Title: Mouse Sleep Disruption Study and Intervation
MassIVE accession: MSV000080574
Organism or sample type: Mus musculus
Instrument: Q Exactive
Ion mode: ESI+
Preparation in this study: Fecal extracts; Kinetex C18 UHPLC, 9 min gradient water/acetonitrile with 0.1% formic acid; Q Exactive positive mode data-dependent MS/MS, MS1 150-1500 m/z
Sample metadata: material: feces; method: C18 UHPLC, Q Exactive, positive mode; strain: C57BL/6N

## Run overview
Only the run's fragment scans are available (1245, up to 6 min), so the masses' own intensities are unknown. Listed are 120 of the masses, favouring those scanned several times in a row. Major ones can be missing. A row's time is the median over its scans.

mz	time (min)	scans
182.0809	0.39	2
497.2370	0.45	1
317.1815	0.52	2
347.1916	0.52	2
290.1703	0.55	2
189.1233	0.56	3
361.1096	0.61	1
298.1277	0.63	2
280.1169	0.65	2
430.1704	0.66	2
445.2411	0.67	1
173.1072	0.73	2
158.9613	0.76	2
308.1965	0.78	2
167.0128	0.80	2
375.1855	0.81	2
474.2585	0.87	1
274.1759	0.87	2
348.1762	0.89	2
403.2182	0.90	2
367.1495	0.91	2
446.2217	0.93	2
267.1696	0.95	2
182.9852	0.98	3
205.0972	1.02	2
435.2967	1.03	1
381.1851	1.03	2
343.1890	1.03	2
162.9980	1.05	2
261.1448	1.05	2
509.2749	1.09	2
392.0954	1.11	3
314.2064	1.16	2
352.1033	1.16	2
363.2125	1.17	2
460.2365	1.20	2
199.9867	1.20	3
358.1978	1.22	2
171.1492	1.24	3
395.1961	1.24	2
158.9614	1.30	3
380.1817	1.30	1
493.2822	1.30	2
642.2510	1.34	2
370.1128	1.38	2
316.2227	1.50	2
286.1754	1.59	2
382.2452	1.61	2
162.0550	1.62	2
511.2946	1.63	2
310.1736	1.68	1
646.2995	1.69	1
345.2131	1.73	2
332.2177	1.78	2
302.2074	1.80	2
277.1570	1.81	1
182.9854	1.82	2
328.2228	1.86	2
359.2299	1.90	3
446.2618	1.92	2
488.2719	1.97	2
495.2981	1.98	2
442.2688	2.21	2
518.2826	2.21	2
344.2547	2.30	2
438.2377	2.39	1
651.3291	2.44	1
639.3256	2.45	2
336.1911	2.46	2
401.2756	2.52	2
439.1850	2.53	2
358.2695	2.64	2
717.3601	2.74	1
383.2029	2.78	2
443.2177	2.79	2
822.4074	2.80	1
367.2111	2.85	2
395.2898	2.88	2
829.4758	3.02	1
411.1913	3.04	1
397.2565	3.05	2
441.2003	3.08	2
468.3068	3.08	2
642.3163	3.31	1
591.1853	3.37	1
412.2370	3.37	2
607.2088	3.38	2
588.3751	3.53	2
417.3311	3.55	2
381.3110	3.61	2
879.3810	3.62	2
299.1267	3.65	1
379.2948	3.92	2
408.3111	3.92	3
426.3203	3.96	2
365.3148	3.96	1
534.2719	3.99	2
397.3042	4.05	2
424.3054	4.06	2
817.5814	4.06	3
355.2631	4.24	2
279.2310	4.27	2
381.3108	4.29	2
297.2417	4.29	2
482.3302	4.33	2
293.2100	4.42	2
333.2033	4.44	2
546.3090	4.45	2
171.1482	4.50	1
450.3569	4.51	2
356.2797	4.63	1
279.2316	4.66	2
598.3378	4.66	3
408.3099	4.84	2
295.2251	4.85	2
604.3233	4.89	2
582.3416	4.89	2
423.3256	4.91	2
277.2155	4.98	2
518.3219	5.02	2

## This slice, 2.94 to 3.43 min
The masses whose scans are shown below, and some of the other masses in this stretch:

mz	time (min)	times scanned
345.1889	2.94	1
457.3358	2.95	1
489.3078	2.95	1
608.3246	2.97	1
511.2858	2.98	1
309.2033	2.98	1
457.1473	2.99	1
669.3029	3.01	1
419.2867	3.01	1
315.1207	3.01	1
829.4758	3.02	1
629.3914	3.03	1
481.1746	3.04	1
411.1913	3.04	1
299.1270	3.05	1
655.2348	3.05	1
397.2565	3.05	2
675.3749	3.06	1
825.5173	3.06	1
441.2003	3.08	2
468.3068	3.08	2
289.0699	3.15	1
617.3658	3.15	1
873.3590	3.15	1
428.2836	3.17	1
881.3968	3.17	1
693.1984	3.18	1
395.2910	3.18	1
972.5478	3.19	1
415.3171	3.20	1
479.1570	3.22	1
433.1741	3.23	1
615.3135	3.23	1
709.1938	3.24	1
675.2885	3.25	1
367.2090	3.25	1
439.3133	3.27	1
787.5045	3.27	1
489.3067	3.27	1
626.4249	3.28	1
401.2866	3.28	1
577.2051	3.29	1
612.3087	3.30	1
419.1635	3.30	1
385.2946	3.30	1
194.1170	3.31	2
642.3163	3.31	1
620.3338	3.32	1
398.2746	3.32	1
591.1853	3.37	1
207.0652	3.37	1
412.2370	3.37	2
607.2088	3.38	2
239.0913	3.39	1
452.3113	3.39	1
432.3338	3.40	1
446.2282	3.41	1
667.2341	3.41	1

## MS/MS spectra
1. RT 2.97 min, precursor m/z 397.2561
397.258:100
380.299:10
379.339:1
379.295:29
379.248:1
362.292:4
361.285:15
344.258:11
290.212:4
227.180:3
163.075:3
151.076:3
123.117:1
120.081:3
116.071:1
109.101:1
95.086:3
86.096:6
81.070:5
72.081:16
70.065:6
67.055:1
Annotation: Fragments with one fitting formula: 120.081 C8H10N+, 86.096 C5H12N+, 81.070 C6H9+, 72.081 C4H10N+, 70.065 C4H8N+. No confident formula. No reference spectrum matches.

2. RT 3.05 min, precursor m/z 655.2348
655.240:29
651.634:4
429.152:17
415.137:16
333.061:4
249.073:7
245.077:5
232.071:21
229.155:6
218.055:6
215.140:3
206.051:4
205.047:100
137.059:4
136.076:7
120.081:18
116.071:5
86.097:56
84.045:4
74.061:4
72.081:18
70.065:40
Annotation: Ion formula probably C33H36N4NaO9+. Another ion of the same compound would help confirm this. Estimated probability 0.65.

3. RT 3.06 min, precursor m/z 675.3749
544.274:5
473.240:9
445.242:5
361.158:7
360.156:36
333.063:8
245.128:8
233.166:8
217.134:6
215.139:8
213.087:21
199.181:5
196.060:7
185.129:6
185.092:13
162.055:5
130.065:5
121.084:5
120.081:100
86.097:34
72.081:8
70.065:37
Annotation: C33H51N6O9+; most likely C33H50N6O9 as [M+H]+. No structure assigned. A better scan would help confirm this. Estimated probability 0.83.

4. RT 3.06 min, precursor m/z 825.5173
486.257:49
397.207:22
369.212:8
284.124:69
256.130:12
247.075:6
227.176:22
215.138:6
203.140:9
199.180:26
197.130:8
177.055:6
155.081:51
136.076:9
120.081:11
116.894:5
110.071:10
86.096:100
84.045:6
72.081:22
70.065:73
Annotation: Fragments with one fitting formula: 120.081 C8H10N+, 86.096 C5H12N+, 84.045 C4H6NO+, 72.081 C4H10N+, 70.065 C4H8N+. No confident formula. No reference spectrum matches.

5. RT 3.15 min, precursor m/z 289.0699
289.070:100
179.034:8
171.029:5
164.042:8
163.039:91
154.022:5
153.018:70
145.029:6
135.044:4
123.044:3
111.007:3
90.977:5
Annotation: [M+H]+ of C15H12O6; probably Eriodictyol, O=C1CC(c2ccc(O)c(O)c2)Oc2cc(O)cc(O)c21 or a near isomer. Estimated probability 0.88. Class: Linear 1,3-diarylpropanoids.
Ranked candidates for C15H12O6 [M+H]+:
  Eriodictyol, O=C1CC(c2ccc(O)c(O)c2)Oc2cc(O)cc(O)c21 0.47
  2',3,4,4',6'-pentahydroxychalcone, O=C(C=Cc1ccc(O)c(O)c1)c1c(O)cc(O)cc1O 0.22
  other 0.31

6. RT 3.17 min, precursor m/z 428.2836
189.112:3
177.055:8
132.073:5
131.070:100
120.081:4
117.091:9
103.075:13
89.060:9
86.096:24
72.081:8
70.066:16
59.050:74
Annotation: Composition C19H42NO9+; not identified further. Estimated probability 0.93.

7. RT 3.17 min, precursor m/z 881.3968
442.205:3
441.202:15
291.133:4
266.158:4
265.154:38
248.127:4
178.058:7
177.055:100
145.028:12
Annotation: Composition C48H57N4O12+; not identified further. Estimated probability 0.97. Class: Cinnamic acids and derivatives.

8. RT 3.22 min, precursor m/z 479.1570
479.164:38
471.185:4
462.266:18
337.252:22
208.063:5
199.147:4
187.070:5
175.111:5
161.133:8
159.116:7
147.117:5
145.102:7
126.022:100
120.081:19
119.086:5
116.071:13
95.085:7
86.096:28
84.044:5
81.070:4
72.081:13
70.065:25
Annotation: Likely Diferuloyl putrescine, COc1cc(C=CC(=O)NCCCCNC(=O)C=Cc2ccc(O)c(OC)c2)ccc1O (C24H28N2O6, [M+K]+). Estimated probability 0.78. Class: Cinnamic acids and derivatives. Another ion of the same compound would help confirm this.

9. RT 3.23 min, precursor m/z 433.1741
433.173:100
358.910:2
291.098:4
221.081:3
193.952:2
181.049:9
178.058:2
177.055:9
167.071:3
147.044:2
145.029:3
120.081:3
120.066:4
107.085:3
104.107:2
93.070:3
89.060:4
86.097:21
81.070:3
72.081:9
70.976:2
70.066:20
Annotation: Tentatively COc1cc(C=CC(=O)NCCCCNC(=O)C=Cc2ccc(O)cc2)ccc1O (C23H26N2O5, [M+Na]+). Estimated probability 0.57. Class: Cinnamic acids and derivatives. Another ion of the same compound would help confirm this.

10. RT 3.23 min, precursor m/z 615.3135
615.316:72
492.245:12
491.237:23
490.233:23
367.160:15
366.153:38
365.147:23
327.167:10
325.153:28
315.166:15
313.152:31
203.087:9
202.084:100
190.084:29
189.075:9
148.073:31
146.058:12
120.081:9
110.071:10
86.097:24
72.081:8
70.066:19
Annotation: Tentatively Urobilinogen, CCC1=C(C)C(Cc2[nH]c(Cc3[nH]c(CC4NC(=O)C(C)=C4CC)c(C)c3CCC(=O)O)c(CCC(=O)O)c2C)NC1=O (C33H44N4O6, [M+Na]+). Estimated probability 0.63. Class: Tetrapyrroles and derivatives.
Ranked candidates for C33H44N4O6 [M+Na]+:
  Urobilinogen, CCC1=C(C)C(Cc2[nH]c(Cc3[nH]c(CC4NC(=O)C(C)=C4CC)c(C)c3CCC(=O)O)c(CCC(=O)O)c2C)NC1=O 0.63
  CCC1=C(C)C(Cc2[nH]c(Cc3[nH]c(CC4NC(=O)C(CC)=C4C)c(C)c3CCC(=O)O)c(CCC(=O)O)c2C)NC1=O 0.04
  other 0.33

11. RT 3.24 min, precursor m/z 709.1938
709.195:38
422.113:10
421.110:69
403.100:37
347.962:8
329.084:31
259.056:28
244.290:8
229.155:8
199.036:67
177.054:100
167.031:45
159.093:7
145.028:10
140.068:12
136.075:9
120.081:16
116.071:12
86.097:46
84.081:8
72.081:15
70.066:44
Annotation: Fragments with one fitting formula: 120.081 C8H10N+, 116.071 C5H10NO2+, 86.097 C5H12N+, 72.081 C4H10N+, 70.066 C4H8N+. No confident formula. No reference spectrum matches.

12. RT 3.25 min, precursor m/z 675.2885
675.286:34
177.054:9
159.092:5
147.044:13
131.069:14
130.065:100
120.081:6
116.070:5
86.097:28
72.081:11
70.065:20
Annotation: Fragments with one fitting formula: 130.065 C9H8N+, 120.081 C8H10N+, 86.097 C5H12N+, 72.081 C4H10N+, 70.065 C4H8N+. No confident formula. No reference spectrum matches.

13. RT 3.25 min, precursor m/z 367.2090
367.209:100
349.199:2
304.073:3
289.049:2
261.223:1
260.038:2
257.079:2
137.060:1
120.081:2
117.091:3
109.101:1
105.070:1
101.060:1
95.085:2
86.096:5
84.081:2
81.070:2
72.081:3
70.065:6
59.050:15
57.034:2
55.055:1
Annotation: Precursor loses H2O to 349.199. Fragments with one fitting formula: 86.096 C5H12N+, 81.070 C6H9+, 72.081 C4H10N+, 70.065 C4H8N+, 59.050 C3H7O+. No confident formula. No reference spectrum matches.

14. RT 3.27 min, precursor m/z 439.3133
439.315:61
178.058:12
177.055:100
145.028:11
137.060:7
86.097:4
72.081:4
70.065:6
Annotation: C22H44N2NaO5+; most likely C22H44N2O5 as [M+Na]+. No structure assigned. Another ion of the same compound would help confirm this. Estimated probability 0.79.

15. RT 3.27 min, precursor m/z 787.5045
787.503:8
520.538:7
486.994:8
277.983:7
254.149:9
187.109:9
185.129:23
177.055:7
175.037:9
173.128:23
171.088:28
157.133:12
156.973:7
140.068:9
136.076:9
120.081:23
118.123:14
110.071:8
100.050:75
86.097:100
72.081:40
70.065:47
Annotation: Fragments with one fitting formula: 120.081 C8H10N+, 118.123 C6H16NO+, 86.097 C5H12N+, 72.081 C4H10N+, 70.065 C4H8N+. No confident formula. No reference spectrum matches.

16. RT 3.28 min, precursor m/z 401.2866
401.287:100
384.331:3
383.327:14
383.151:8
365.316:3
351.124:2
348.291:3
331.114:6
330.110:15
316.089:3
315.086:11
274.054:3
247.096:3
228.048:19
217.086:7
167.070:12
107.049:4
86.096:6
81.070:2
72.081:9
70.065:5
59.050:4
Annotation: Fragments with one fitting formula: 86.096 C5H12N+, 81.070 C6H9+, 72.081 C4H10N+, 70.065 C4H8N+, 59.050 C3H7O+. No confident formula. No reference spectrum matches.

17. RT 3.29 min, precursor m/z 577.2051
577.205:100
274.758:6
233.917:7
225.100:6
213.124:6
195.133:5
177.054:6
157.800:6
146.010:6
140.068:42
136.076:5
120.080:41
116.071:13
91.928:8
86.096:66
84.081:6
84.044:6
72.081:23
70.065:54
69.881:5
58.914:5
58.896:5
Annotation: Fragments with one fitting formula: 120.080 C8H10N+, 116.071 C5H10NO2+, 86.096 C5H12N+, 72.081 C4H10N+, 70.065 C4H8N+. No confident formula. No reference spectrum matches.

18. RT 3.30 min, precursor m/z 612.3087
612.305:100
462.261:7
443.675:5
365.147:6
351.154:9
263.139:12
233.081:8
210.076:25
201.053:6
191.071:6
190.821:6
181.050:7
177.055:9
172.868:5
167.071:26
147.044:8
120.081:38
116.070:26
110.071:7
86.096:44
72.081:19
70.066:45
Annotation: Fragments with one fitting formula: 120.081 C8H10N+, 116.070 C5H10NO2+, 86.096 C5H12N+, 72.081 C4H10N+, 70.066 C4H8N+. No confident formula. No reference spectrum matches.

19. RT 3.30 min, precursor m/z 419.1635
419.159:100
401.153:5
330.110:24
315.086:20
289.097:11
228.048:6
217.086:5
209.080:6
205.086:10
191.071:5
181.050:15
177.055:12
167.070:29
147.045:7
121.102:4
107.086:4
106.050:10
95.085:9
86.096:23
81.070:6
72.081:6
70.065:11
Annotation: Precursor loses H2O to 401.153. Fragments with one fitting formula: 106.050 C3H8NO3+, 95.085 C7H11+, 86.096 C5H12N+, 81.070 C6H9+, 70.065 C4H8N+. No confident formula. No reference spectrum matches.

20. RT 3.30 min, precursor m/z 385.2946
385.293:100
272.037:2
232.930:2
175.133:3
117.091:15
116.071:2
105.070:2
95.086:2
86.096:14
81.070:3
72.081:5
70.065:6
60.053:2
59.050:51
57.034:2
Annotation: Fragments with one fitting formula: 86.096 C5H12N+, 81.070 C6H9+, 72.081 C4H10N+, 70.065 C4H8N+, 59.050 C3H7O+. No confident formula. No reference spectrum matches.

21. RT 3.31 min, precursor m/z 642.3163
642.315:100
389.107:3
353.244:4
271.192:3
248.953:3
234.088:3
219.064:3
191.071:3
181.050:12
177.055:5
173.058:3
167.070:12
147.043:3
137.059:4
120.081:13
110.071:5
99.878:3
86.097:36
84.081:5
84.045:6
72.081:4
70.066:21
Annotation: Ion formula probably C35H45N3NaO7+. Another ion of the same compound would help confirm this. Estimated probability 0.57.

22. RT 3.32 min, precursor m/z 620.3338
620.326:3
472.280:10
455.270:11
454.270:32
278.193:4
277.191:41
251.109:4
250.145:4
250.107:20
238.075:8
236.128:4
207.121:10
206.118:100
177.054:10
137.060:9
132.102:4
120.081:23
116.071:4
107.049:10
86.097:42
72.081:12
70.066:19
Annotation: Ion formula probably C35H46N3O7+. A better scan would help confirm this. Estimated probability 0.70.

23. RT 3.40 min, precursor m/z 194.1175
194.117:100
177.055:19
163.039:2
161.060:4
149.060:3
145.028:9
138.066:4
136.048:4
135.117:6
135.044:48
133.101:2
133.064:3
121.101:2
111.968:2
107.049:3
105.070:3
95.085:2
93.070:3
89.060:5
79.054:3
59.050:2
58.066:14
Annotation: Precursor loses C3H9N to 135.044. Ion formula probably C11H16NO2+. Estimated probability 0.79.
Ranked candidates for C11H16NO2 [M]+:
  (4-carboxyphenyl)methyl-trimethylazanium, C[N+](C)(C)Cc1ccc(C(=O)O)cc1 0.16
  other 0.84

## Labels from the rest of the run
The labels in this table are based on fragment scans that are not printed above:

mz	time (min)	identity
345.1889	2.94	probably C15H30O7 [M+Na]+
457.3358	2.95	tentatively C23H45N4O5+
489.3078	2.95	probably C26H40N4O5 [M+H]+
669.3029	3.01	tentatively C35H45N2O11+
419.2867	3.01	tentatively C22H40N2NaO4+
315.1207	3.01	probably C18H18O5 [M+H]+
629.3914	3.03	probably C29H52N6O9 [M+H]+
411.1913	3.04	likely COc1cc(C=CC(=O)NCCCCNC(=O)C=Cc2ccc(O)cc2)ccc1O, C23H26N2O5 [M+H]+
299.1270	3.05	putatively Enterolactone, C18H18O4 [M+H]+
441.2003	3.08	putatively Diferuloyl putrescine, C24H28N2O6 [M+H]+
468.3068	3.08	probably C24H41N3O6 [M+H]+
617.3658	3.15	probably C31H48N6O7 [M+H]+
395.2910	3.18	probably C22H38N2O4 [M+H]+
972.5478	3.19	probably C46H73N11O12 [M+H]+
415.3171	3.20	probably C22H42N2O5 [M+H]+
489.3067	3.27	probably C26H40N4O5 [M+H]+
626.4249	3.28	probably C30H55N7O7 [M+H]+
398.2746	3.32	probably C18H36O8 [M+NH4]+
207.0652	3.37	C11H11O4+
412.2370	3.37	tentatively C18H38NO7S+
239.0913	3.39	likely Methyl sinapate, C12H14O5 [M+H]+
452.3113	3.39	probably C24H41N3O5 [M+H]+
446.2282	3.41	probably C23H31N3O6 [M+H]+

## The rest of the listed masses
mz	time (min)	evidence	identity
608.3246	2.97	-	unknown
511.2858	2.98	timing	probably [M+Na]+ of the molecule that gives 489.3078 (C26H40N4O5)
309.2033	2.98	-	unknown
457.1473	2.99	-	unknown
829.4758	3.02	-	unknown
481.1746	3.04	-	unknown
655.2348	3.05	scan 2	tentatively C33H36N4NaO9+
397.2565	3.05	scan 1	unknown
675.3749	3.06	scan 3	probably C33H50N6O9 [M+H]+
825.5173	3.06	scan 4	unknown
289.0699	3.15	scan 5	likely Eriodictyol or an isomer, C15H12O6 [M+H]+
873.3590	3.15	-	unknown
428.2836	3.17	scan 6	C19H42NO9+
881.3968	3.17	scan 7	C48H57N4O12+
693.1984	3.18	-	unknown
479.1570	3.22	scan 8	likely Diferuloyl putrescine, C24H28N2O6 [M+K]+
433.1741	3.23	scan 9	tentatively COc1cc(C=CC(=O)NCCCCNC(=O)C=Cc2ccc(O)cc2)ccc1O, C23H26N2O5 [M+Na]+
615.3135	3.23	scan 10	tentatively Urobilinogen, C33H44N4O6 [M+Na]+
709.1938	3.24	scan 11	unknown
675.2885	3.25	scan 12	unknown
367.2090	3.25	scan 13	unknown
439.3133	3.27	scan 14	probably C22H44N2O5 [M+Na]+
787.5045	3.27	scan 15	unknown
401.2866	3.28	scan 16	unknown
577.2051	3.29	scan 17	unknown
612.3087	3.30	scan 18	unknown
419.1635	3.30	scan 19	unknown
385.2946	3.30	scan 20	unknown
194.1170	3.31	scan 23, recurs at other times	tentatively C11H16NO2+ (perhaps background, or a peak's tail)
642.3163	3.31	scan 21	tentatively C35H45N3NaO7+
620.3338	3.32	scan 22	tentatively C35H46N3O7+
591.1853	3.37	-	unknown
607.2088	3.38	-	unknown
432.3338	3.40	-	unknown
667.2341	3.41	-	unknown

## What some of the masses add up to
- At 2.95 min, 2 masses probably come from one molecule, C26H40N4O5: 489.3078 [M+H]+ and 511.2858 [M+Na]+.